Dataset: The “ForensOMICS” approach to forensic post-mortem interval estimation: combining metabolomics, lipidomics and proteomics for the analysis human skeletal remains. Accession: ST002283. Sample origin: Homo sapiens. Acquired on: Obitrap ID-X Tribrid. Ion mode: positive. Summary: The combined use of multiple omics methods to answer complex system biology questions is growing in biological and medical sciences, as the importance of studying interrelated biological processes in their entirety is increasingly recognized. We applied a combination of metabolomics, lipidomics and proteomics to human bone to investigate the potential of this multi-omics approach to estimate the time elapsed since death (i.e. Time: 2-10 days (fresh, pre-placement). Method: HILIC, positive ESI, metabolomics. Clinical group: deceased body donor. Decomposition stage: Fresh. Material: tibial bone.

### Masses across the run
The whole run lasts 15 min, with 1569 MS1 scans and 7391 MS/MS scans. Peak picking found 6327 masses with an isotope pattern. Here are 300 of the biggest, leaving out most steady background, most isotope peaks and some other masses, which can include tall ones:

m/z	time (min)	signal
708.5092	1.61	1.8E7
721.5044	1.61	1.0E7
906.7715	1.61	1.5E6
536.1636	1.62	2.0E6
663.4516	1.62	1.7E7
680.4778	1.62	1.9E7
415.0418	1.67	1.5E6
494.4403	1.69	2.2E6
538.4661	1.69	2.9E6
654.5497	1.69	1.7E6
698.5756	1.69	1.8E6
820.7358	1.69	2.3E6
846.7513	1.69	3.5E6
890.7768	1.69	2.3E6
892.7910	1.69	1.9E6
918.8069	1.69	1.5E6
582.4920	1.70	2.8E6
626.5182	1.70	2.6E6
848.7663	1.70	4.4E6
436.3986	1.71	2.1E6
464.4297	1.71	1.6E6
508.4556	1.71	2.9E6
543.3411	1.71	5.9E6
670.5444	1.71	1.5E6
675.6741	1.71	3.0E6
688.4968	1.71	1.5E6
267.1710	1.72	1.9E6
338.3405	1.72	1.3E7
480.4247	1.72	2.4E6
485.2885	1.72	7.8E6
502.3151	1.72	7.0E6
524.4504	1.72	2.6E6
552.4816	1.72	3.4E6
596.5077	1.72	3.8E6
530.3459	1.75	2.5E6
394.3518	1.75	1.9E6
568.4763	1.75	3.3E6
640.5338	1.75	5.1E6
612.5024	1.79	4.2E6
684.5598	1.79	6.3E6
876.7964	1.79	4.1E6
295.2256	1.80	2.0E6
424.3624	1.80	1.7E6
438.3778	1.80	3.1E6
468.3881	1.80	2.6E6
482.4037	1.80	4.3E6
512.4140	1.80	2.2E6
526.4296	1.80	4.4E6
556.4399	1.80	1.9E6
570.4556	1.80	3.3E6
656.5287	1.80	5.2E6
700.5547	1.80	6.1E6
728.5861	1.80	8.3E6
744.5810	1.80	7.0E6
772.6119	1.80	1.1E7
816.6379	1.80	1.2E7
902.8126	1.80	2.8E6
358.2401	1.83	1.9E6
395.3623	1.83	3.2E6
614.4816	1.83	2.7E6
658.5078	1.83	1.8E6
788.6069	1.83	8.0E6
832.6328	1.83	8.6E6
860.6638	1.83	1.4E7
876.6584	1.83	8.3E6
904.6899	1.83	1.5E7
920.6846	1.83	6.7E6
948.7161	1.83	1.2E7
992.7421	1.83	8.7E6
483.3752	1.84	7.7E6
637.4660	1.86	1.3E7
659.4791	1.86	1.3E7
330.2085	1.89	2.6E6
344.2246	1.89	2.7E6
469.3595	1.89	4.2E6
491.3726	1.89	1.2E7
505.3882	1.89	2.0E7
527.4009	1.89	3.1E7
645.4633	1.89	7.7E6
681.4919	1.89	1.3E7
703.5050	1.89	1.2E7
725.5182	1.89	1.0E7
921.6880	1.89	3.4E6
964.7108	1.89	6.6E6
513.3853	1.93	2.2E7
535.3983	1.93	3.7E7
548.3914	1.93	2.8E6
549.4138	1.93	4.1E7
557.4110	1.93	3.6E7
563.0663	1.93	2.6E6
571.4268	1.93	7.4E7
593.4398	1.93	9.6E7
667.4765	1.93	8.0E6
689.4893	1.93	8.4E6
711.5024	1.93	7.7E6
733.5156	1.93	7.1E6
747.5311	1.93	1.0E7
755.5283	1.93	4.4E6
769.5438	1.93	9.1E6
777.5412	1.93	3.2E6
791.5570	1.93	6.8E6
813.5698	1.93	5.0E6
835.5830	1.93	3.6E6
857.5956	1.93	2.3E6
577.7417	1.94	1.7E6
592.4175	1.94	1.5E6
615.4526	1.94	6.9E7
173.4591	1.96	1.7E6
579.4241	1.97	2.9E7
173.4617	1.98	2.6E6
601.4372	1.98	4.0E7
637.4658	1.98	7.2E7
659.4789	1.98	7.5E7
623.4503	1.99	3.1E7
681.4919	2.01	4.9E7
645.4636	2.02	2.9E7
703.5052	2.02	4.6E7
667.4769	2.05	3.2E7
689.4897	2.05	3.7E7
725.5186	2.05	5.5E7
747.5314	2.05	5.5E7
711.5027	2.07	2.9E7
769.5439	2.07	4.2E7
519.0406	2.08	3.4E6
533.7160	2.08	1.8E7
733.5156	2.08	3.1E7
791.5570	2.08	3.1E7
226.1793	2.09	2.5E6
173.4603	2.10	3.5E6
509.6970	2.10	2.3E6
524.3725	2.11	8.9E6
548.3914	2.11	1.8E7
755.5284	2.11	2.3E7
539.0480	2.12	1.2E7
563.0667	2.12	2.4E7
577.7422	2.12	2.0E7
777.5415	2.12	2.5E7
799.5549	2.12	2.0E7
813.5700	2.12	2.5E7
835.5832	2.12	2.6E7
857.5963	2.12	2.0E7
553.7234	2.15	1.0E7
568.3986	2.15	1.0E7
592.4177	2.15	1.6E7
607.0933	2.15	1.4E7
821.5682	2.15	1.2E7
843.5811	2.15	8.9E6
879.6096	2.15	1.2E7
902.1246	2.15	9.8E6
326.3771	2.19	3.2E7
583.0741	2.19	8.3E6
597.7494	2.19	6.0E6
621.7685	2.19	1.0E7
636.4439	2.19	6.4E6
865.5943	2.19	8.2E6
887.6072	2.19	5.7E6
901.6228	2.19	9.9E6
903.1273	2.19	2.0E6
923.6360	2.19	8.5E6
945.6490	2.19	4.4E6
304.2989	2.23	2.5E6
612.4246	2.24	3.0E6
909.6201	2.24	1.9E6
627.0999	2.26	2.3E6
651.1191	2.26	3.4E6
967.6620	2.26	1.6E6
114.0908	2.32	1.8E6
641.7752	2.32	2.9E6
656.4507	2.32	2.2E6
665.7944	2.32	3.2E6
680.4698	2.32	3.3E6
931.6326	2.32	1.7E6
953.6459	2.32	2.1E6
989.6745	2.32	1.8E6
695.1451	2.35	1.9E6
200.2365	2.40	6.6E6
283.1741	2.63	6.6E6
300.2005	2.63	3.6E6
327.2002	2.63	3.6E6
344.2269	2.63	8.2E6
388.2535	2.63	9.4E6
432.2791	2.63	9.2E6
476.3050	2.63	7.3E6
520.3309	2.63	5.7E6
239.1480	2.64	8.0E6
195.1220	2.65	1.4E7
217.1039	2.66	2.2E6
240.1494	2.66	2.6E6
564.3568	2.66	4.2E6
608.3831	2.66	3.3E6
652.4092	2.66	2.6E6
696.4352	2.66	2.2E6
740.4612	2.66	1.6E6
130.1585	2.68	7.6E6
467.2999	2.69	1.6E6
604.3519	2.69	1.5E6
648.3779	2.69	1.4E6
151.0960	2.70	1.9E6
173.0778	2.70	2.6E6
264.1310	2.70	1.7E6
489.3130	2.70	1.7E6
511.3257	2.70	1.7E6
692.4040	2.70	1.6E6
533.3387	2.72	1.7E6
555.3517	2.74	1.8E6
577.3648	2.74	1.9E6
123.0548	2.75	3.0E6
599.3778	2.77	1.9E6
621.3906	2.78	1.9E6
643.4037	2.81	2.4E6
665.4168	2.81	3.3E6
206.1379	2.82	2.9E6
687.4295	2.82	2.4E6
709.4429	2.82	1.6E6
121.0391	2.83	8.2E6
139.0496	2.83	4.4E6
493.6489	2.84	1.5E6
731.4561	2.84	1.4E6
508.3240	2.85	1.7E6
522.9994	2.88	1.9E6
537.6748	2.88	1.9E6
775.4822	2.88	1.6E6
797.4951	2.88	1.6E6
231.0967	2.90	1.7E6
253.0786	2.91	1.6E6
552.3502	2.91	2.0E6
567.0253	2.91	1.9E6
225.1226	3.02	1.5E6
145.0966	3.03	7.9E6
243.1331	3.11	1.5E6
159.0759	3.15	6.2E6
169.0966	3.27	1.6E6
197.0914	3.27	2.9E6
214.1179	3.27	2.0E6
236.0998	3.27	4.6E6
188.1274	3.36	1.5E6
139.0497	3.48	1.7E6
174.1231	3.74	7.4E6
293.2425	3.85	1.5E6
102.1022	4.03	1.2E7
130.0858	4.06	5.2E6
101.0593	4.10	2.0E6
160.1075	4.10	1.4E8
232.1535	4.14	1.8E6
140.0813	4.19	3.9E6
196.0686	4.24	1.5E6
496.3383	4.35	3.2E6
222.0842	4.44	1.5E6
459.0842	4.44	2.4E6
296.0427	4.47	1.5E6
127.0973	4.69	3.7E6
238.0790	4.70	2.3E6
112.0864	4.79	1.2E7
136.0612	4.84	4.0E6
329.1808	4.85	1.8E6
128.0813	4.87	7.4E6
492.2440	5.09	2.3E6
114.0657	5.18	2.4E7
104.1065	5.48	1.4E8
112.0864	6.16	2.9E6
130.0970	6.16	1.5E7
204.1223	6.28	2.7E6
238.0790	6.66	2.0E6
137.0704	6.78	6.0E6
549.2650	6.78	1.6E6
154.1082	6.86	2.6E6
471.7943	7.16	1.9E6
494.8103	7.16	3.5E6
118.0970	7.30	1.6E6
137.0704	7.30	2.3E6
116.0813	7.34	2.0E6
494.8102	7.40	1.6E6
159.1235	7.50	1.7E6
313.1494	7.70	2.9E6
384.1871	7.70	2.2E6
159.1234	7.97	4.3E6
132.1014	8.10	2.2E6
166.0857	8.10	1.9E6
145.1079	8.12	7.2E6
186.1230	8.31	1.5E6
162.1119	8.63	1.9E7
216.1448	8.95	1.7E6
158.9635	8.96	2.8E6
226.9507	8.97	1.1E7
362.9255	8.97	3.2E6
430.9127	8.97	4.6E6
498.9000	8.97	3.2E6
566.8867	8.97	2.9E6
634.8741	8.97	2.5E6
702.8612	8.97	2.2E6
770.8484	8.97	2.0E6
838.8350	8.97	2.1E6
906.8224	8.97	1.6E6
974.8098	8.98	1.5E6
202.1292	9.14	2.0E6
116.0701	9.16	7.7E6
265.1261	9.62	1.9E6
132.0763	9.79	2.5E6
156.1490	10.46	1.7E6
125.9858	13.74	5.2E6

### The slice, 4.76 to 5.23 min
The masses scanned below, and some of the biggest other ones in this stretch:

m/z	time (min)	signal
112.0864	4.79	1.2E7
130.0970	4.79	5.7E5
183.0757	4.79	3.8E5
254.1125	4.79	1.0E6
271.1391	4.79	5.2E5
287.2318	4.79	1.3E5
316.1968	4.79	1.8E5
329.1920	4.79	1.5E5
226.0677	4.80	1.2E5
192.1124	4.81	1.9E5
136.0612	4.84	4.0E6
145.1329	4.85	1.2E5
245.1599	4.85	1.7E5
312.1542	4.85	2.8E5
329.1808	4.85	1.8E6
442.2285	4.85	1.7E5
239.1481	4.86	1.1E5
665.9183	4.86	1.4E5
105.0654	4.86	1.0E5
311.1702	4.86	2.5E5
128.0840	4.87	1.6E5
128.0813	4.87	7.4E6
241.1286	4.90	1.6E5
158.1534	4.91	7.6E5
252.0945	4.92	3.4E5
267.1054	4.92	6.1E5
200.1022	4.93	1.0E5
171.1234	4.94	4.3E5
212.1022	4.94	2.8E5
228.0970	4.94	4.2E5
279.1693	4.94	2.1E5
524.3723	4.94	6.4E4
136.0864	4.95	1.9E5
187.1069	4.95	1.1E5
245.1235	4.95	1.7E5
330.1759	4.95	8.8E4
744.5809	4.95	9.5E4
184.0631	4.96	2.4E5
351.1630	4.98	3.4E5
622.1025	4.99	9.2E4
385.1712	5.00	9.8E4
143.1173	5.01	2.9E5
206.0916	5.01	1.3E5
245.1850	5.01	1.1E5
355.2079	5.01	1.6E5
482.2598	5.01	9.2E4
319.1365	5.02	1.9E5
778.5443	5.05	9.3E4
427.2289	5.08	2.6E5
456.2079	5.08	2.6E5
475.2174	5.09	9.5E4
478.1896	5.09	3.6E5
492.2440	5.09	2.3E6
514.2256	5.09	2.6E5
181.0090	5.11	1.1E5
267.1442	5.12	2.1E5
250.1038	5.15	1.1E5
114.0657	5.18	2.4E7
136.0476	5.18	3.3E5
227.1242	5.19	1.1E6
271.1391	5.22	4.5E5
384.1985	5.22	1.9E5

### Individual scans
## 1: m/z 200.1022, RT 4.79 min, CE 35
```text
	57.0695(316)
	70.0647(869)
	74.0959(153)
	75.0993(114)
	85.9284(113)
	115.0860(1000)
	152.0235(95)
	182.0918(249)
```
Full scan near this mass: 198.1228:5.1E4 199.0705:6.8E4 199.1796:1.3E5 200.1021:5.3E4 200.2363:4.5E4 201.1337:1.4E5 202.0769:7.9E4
The ion is C8H14N3O3+. Estimated probability 0.97.
Candidates, with the chance of each:
  1-(2-formamidoacetyl)pyrrolidine-2-carboxamide, NC(=O)C1CCCN1C(=O)CNC=O as [M+H]+, p=0.21
  Acetylcitrulline, CC(=O)NC(CCCNC(N)=O)C(=O)O as [M+H-H2O]+, p=0.03
  O=CNCC(=O)NC1CCCNC1=O as [M+H]+ (in silico), p=0.03
  none of these, p=0.73

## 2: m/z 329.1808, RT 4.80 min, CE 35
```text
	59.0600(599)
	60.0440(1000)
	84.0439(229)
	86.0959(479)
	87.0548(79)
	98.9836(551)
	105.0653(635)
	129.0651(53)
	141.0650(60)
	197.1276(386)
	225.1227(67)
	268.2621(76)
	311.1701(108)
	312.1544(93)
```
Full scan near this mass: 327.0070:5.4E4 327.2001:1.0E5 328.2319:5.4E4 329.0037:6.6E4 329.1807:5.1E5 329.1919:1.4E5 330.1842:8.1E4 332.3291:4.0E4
Fragment formulas: 197.1276 C10H17N2O2+, 105.0653 C3H9N2O2+, 86.0959 C5H12N+, 84.0439 C4H6NO+, 60.0440 C2H6NO+, 59.0600 C2H7N2+. Ion C14H25N4O5+, likely [M+H]+ of C14H24N4O5; structure open. Estimated probability 0.96.
Candidates for C14H24N4O5 [M+H]+, with the chance of each:
  CC(C)CC(NC(=O)C1CCC(=O)N1)C(=O)NC(CO)C(N)=O (in silico), p=0.15
  none of these, p=0.85

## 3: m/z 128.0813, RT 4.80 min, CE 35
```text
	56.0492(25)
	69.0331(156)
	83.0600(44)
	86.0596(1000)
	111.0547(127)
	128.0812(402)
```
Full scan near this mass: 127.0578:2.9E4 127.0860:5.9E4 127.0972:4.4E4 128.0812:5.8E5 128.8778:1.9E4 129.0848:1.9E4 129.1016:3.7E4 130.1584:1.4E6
The ion is C5H10N3O+. Estimated probability 1.00.
Candidates, with the chance of each:
  4-guanidinobutanoic acid, NC(N)=NCCCC(=O)O as [M+H-H2O]+, p=0.07
  NC1=NCCCC(=O)N1 as [M+H]+ (in silico), p=0.04
  none of these, p=0.89

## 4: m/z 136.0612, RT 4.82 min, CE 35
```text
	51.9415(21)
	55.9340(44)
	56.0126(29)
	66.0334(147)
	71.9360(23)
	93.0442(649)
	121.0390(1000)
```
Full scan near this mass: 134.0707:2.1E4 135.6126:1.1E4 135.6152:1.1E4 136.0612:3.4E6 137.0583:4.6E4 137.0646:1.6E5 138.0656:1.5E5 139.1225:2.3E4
The ion is C5H6N5+.

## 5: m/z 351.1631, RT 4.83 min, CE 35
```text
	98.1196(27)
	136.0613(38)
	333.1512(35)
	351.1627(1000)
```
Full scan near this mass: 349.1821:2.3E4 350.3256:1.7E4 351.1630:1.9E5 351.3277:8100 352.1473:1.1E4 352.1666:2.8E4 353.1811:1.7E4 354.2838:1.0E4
Precursor loses H2O to 333.1512. The ion is C14H24N4NaO5+. Another ion of the same compound would help confirm this.

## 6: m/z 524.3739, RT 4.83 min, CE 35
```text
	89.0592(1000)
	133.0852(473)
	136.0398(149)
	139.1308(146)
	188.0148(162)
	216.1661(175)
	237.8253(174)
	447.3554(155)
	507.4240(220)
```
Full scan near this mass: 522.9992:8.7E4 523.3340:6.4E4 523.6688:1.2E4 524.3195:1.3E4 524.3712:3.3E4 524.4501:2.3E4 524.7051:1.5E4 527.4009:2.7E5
No formula scored well. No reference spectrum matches. The spectrum may be mixed.

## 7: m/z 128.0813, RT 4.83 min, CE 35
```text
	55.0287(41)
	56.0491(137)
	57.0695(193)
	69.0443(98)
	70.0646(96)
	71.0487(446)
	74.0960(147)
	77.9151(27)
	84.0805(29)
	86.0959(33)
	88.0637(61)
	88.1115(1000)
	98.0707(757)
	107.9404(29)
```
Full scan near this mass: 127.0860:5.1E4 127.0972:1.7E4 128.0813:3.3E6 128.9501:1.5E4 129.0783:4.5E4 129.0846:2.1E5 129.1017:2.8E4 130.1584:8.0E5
Precursor loses CH2O to 98.0707. Tentative composition C5H10N3O+. Estimated probability 0.79.

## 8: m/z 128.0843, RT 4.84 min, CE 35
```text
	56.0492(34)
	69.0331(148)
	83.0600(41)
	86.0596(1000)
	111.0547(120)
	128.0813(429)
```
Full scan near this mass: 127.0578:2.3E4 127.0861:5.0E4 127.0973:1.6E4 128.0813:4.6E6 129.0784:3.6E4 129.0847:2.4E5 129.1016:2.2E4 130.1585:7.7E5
Ion C5H10N3O+, likely [M+H]+ of C5H9N3O; structure open. Estimated probability 0.90.
Candidates for C5H11N3O2 [M+H-H2O]+, with the chance of each:
  4-guanidinobutanoic acid, NC(N)=NCCCC(=O)O, p=0.11
  none of these, p=0.89

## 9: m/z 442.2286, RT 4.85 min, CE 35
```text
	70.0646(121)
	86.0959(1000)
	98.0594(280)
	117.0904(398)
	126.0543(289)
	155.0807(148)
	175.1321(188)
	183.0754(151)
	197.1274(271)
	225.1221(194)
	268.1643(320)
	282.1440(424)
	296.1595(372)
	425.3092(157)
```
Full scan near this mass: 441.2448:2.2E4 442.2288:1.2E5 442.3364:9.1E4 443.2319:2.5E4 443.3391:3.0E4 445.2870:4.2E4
No formula scored well. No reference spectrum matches.

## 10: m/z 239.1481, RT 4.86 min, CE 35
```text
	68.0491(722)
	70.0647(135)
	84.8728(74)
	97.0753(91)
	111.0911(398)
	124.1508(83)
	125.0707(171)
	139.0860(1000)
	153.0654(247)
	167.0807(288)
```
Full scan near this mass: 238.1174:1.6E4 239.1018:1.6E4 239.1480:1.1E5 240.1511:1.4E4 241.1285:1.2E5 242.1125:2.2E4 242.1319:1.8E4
No formula scored well. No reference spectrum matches.

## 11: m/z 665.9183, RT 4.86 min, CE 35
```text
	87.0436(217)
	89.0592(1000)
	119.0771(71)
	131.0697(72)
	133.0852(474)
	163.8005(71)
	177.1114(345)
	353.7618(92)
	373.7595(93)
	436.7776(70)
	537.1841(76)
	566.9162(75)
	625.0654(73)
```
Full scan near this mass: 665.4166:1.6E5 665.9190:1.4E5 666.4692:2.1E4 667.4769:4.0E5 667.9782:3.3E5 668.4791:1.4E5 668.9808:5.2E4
No formula scored well. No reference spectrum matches. The spectrum may be mixed.

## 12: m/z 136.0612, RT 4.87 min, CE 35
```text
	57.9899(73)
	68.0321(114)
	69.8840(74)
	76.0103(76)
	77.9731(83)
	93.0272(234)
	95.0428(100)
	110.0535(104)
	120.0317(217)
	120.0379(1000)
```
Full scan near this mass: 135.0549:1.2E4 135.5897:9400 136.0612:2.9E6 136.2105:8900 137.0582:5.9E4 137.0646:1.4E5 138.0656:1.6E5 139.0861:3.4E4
Tentative composition C5H6N5+. Much of the strong signal is not assigned to this ion.

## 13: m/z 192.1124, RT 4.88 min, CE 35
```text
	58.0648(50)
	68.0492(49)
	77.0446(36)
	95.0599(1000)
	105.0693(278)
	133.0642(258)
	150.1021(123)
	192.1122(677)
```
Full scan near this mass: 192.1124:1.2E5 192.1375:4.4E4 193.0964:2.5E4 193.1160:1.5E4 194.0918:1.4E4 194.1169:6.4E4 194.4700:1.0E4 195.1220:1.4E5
Ion C10H14N3O+, likely [M+H]+ of C10H13N3O; structure open. Estimated probability 0.76.
Candidates for C10H13N3O [M+H]+, with the chance of each:
  N-[2-(1H-imidazol-5-yl)ethyl]pent-4-ynamide, C#CCCC(=O)NCCc1cnc[nH]1, p=0.34
  3-[2-(1H-imidazol-5-yl)ethylamino]cyclopent-2-en-1-one, O=C1C=C(NCCc2cnc[nH]2)CC1, p=0.08
  none of these, p=0.58

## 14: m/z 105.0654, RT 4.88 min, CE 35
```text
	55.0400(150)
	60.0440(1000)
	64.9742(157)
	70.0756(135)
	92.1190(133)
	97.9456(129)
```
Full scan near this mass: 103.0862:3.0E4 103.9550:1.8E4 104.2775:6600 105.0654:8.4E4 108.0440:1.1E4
Precursor loses CH3NO to 60.0440. Ion C3H9N2O2+, likely [M+H]+ of C3H8N2O2; structure open. Estimated probability 0.76.

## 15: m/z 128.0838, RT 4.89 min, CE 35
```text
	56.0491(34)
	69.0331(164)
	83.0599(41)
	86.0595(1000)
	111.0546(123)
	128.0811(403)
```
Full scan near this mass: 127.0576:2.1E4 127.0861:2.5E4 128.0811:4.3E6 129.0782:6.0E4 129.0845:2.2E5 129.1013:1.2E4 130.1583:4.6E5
Ion C5H10N3O+, likely [M+H]+ of C5H9N3O; structure open. Estimated probability 0.90.
Candidates for C5H11N3O2 [M+H-H2O]+, with the chance of each:
  4-guanidinobutanoic acid, NC(N)=NCCCC(=O)O, p=0.11
  none of these, p=0.89

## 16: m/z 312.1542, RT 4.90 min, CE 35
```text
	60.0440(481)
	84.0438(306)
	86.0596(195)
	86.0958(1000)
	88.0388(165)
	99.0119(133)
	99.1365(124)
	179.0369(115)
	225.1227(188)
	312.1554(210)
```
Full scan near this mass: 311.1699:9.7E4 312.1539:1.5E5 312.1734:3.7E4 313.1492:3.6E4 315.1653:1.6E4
Assigned ions: 86.0958 C5H12N+, 84.0438 C4H6NO+, 60.0440 C2H6NO+. The ion is C14H22N3O5+. Estimated probability 1.00.

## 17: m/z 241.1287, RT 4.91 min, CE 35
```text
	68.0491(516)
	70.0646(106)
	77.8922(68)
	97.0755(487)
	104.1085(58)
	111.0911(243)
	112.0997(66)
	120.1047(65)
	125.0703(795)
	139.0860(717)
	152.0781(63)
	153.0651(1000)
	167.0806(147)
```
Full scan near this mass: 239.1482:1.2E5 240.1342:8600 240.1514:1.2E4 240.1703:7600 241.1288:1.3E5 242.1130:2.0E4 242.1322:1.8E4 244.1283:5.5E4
Ion C10H17N4O3+, likely [M+H]+ of C10H16N4O3; structure open. Estimated probability 0.73. Likely class: Carboxylic acids and derivatives.

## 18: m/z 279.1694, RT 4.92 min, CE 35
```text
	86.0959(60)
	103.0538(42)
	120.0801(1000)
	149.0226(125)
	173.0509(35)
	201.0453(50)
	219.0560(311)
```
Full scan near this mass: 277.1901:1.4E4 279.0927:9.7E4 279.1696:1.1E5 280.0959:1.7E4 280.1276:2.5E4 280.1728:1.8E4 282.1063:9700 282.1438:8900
Tentative composition C15H23N2O3+. Estimated probability 0.66.

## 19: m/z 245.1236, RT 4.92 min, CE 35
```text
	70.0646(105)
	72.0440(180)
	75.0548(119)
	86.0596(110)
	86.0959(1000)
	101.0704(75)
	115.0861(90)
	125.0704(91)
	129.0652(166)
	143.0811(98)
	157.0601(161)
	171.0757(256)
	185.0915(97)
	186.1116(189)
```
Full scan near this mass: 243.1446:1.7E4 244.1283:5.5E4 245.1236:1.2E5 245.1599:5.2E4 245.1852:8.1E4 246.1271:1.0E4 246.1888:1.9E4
Ion C9H17N4O4+, likely [M+H]+ of C9H16N4O4; structure open. Estimated probability 0.84. Likely class: Carboxylic acids and derivatives. The spectrum may be mixed.

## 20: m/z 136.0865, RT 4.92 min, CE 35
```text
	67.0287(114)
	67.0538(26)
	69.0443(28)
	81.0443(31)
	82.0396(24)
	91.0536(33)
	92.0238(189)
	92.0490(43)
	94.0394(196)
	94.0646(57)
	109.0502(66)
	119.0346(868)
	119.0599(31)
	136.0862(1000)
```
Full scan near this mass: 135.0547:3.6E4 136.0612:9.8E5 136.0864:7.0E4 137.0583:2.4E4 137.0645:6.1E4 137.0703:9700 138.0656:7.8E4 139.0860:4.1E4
Ion C7H10N3+, likely [M+H]+ of C7H9N3; structure open. The spectrum may be mixed.

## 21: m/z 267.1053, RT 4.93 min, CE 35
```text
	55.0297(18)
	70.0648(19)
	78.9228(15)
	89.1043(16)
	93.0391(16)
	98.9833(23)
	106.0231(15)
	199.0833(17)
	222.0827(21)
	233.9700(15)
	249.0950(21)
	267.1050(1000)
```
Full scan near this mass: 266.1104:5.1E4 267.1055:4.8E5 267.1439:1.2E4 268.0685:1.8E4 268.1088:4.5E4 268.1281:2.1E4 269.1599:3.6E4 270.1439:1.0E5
Elutes with scan 19, and together they fit one molecule, C9H16N4O4, as [M+H]+ there and [M+Na]+ here. That would make the ion C9H16N4NaO4+.

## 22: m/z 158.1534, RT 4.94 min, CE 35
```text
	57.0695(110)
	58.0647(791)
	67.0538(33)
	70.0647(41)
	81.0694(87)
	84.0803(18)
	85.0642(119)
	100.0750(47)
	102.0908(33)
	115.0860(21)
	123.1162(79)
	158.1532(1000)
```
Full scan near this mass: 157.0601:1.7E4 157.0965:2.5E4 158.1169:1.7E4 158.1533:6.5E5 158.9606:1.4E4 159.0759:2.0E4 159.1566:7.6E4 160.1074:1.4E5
Precursor loses H2O + NH3 to 123.1162. [M+H]+ of C9H19NO, probably 2,2,6,6-Tetramethyl-4-piperidinol, CC1(C)CC(O)CC(C)(C)N1. Estimated probability 0.75.
Candidates for C9H19NO [M+H]+, with the chance of each:
  2,2,6,6-Tetramethyl-4-piperidinol, CC1(C)CC(O)CC(C)(C)N1, p=0.75
  none of these, p=0.25

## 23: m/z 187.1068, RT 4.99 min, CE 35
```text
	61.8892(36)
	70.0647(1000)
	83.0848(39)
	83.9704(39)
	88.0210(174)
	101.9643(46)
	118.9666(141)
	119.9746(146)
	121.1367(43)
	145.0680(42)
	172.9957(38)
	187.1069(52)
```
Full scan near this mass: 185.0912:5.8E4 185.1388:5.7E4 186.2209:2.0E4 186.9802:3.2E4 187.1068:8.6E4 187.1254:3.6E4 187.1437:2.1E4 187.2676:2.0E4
Tentative composition C8H15N2O3+. Another ion of the same compound would help confirm this. Estimated probability 0.76. The spectrum may be mixed.

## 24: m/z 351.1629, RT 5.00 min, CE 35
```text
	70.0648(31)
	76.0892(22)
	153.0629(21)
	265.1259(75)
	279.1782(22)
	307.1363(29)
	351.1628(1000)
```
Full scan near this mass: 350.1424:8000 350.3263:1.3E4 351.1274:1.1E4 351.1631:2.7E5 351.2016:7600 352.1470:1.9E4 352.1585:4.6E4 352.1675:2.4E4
Ion C14H24N4NaO5+, likely [M+Na]+ of C14H24N4O5; structure open. Another ion of the same compound would help confirm this. Estimated probability 0.79.

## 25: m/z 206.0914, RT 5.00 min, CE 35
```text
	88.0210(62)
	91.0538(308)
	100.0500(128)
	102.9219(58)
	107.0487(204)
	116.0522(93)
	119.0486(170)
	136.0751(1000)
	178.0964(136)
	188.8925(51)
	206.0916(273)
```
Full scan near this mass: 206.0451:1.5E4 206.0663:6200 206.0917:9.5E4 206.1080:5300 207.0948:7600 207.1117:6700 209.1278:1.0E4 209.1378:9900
Precursor loses CO to 178.0964. Tentatively phorbatopsin C, NC1=NC(=O)C(Cc2ccc(O)cc2)N1 or a related isomer (C10H11N3O2, [M+H]+). Estimated probability 0.51. Likely class: Carboxylic acids and derivatives.
Candidates for C10H11N3O2 [M+H]+, with the chance of each:
  phorbatopsin C, NC1=NC(=O)C(Cc2ccc(O)cc2)N1, p=0.40
  O=C1NN=CC(Cc2ccc(O)cc2)N1, p=0.20
  none of these, p=0.40

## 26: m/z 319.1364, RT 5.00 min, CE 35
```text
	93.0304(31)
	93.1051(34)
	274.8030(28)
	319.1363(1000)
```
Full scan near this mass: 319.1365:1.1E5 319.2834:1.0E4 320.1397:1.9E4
The ion is C13H20N4NaO4+. Another ion of the same compound would help confirm this.

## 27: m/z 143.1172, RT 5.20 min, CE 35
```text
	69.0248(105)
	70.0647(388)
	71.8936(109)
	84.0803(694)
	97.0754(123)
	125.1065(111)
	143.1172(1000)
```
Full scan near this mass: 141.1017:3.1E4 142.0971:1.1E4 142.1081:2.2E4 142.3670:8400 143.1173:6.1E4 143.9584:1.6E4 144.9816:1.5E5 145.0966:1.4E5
The ion is C7H15N2O+. Estimated probability 1.00.

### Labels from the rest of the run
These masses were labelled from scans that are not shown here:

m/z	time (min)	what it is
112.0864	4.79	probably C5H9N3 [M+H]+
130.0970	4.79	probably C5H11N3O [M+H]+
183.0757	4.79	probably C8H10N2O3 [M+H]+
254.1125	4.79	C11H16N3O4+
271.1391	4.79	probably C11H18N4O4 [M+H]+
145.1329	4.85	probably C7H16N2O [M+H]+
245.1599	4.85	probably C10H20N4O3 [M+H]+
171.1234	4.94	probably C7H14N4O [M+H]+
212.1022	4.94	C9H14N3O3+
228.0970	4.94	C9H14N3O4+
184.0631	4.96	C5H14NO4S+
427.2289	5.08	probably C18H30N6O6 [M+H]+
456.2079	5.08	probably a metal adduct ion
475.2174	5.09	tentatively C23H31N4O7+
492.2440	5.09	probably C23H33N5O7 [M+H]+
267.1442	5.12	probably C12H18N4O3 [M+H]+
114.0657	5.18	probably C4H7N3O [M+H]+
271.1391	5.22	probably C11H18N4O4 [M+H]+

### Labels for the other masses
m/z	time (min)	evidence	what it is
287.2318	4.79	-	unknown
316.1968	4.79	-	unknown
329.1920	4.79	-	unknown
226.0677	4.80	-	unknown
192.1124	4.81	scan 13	probably C10H13N3O [M+H]+
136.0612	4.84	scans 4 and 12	probably C5H6N5+
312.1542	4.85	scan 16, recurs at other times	C14H22N3O5+ (perhaps background, or a peak's tail)
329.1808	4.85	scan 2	probably C14H24N4O5 [M+H]+
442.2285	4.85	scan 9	unknown
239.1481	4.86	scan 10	unknown
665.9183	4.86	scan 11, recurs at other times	unknown (perhaps background, or a peak's tail)
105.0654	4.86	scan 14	probably C3H8N2O2 [M+H]+
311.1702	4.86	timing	probably [M+H-H2O]+ of the molecule that gives 329.1808 (C14H24N4O5)
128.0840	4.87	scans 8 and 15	probably C5H9N3O [M+H]+
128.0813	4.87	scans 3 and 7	C5H10N3O+
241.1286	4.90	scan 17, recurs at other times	probably C10H16N4O3 [M+H]+ (perhaps background, or a peak's tail)
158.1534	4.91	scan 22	likely 2,2,6,6-Tetramethyl-4-piperidinol, C9H19NO [M+H]+, usually a lab contaminant
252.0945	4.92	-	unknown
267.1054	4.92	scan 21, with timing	probably [M+Na]+ of the molecule that gives 245.1235 (C9H16N4O4)
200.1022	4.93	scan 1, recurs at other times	C8H14N3O3+ (perhaps background, or a peak's tail)
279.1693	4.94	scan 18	tentatively C15H23N2O3+
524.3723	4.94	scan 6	unknown
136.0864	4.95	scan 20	probably C7H9N3 [M+H]+ (the spectrum may be mixed)
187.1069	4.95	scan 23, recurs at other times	tentatively C8H15N2O3+ (the spectrum may be mixed) (perhaps background, or a peak's tail)
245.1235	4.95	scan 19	probably C9H16N4O4 [M+H]+ (the spectrum may be mixed)
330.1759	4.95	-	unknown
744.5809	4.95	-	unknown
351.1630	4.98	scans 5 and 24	probably C14H24N4O5 [M+Na]+
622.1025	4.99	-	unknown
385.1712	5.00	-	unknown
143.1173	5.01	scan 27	C7H15N2O+
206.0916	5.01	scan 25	tentatively phorbatopsin C or an isomer, C10H11N3O2 [M+H]+
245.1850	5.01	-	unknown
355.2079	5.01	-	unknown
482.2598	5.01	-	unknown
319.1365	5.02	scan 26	probably C13H20N4NaO4+
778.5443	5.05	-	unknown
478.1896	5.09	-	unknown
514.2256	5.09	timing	probably [M+Na]+ of the molecule that gives 492.2440 (C23H33N5O7)
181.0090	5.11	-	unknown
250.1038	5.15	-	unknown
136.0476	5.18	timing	probably [M+Na]+ of the molecule that gives 114.0657 (C4H7N3O)
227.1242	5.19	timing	probably [2M+H]+ of the molecule that gives 114.0657 (C4H7N3O)
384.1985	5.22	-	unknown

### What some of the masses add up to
- At 4.85 min, 2 masses probably come from one molecule, C14H24N4O5: 329.1808 [M+H]+ and 311.1702 [M+H-H2O]+.
- At 4.95 min, 2 masses probably come from one molecule, C9H16N4O4: 245.1235 [M+H]+ and 267.1054 [M+Na]+.
- At 5.09 min, 2 masses probably come from one molecule, C23H33N5O7: 492.2440 [M+H]+ and 514.2256 [M+Na]+.
- At 5.18 min, 3 masses probably come from one molecule, C4H7N3O: 114.0657 [M+H]+, 136.0476 [M+Na]+ and 227.1242 [2M+H]+.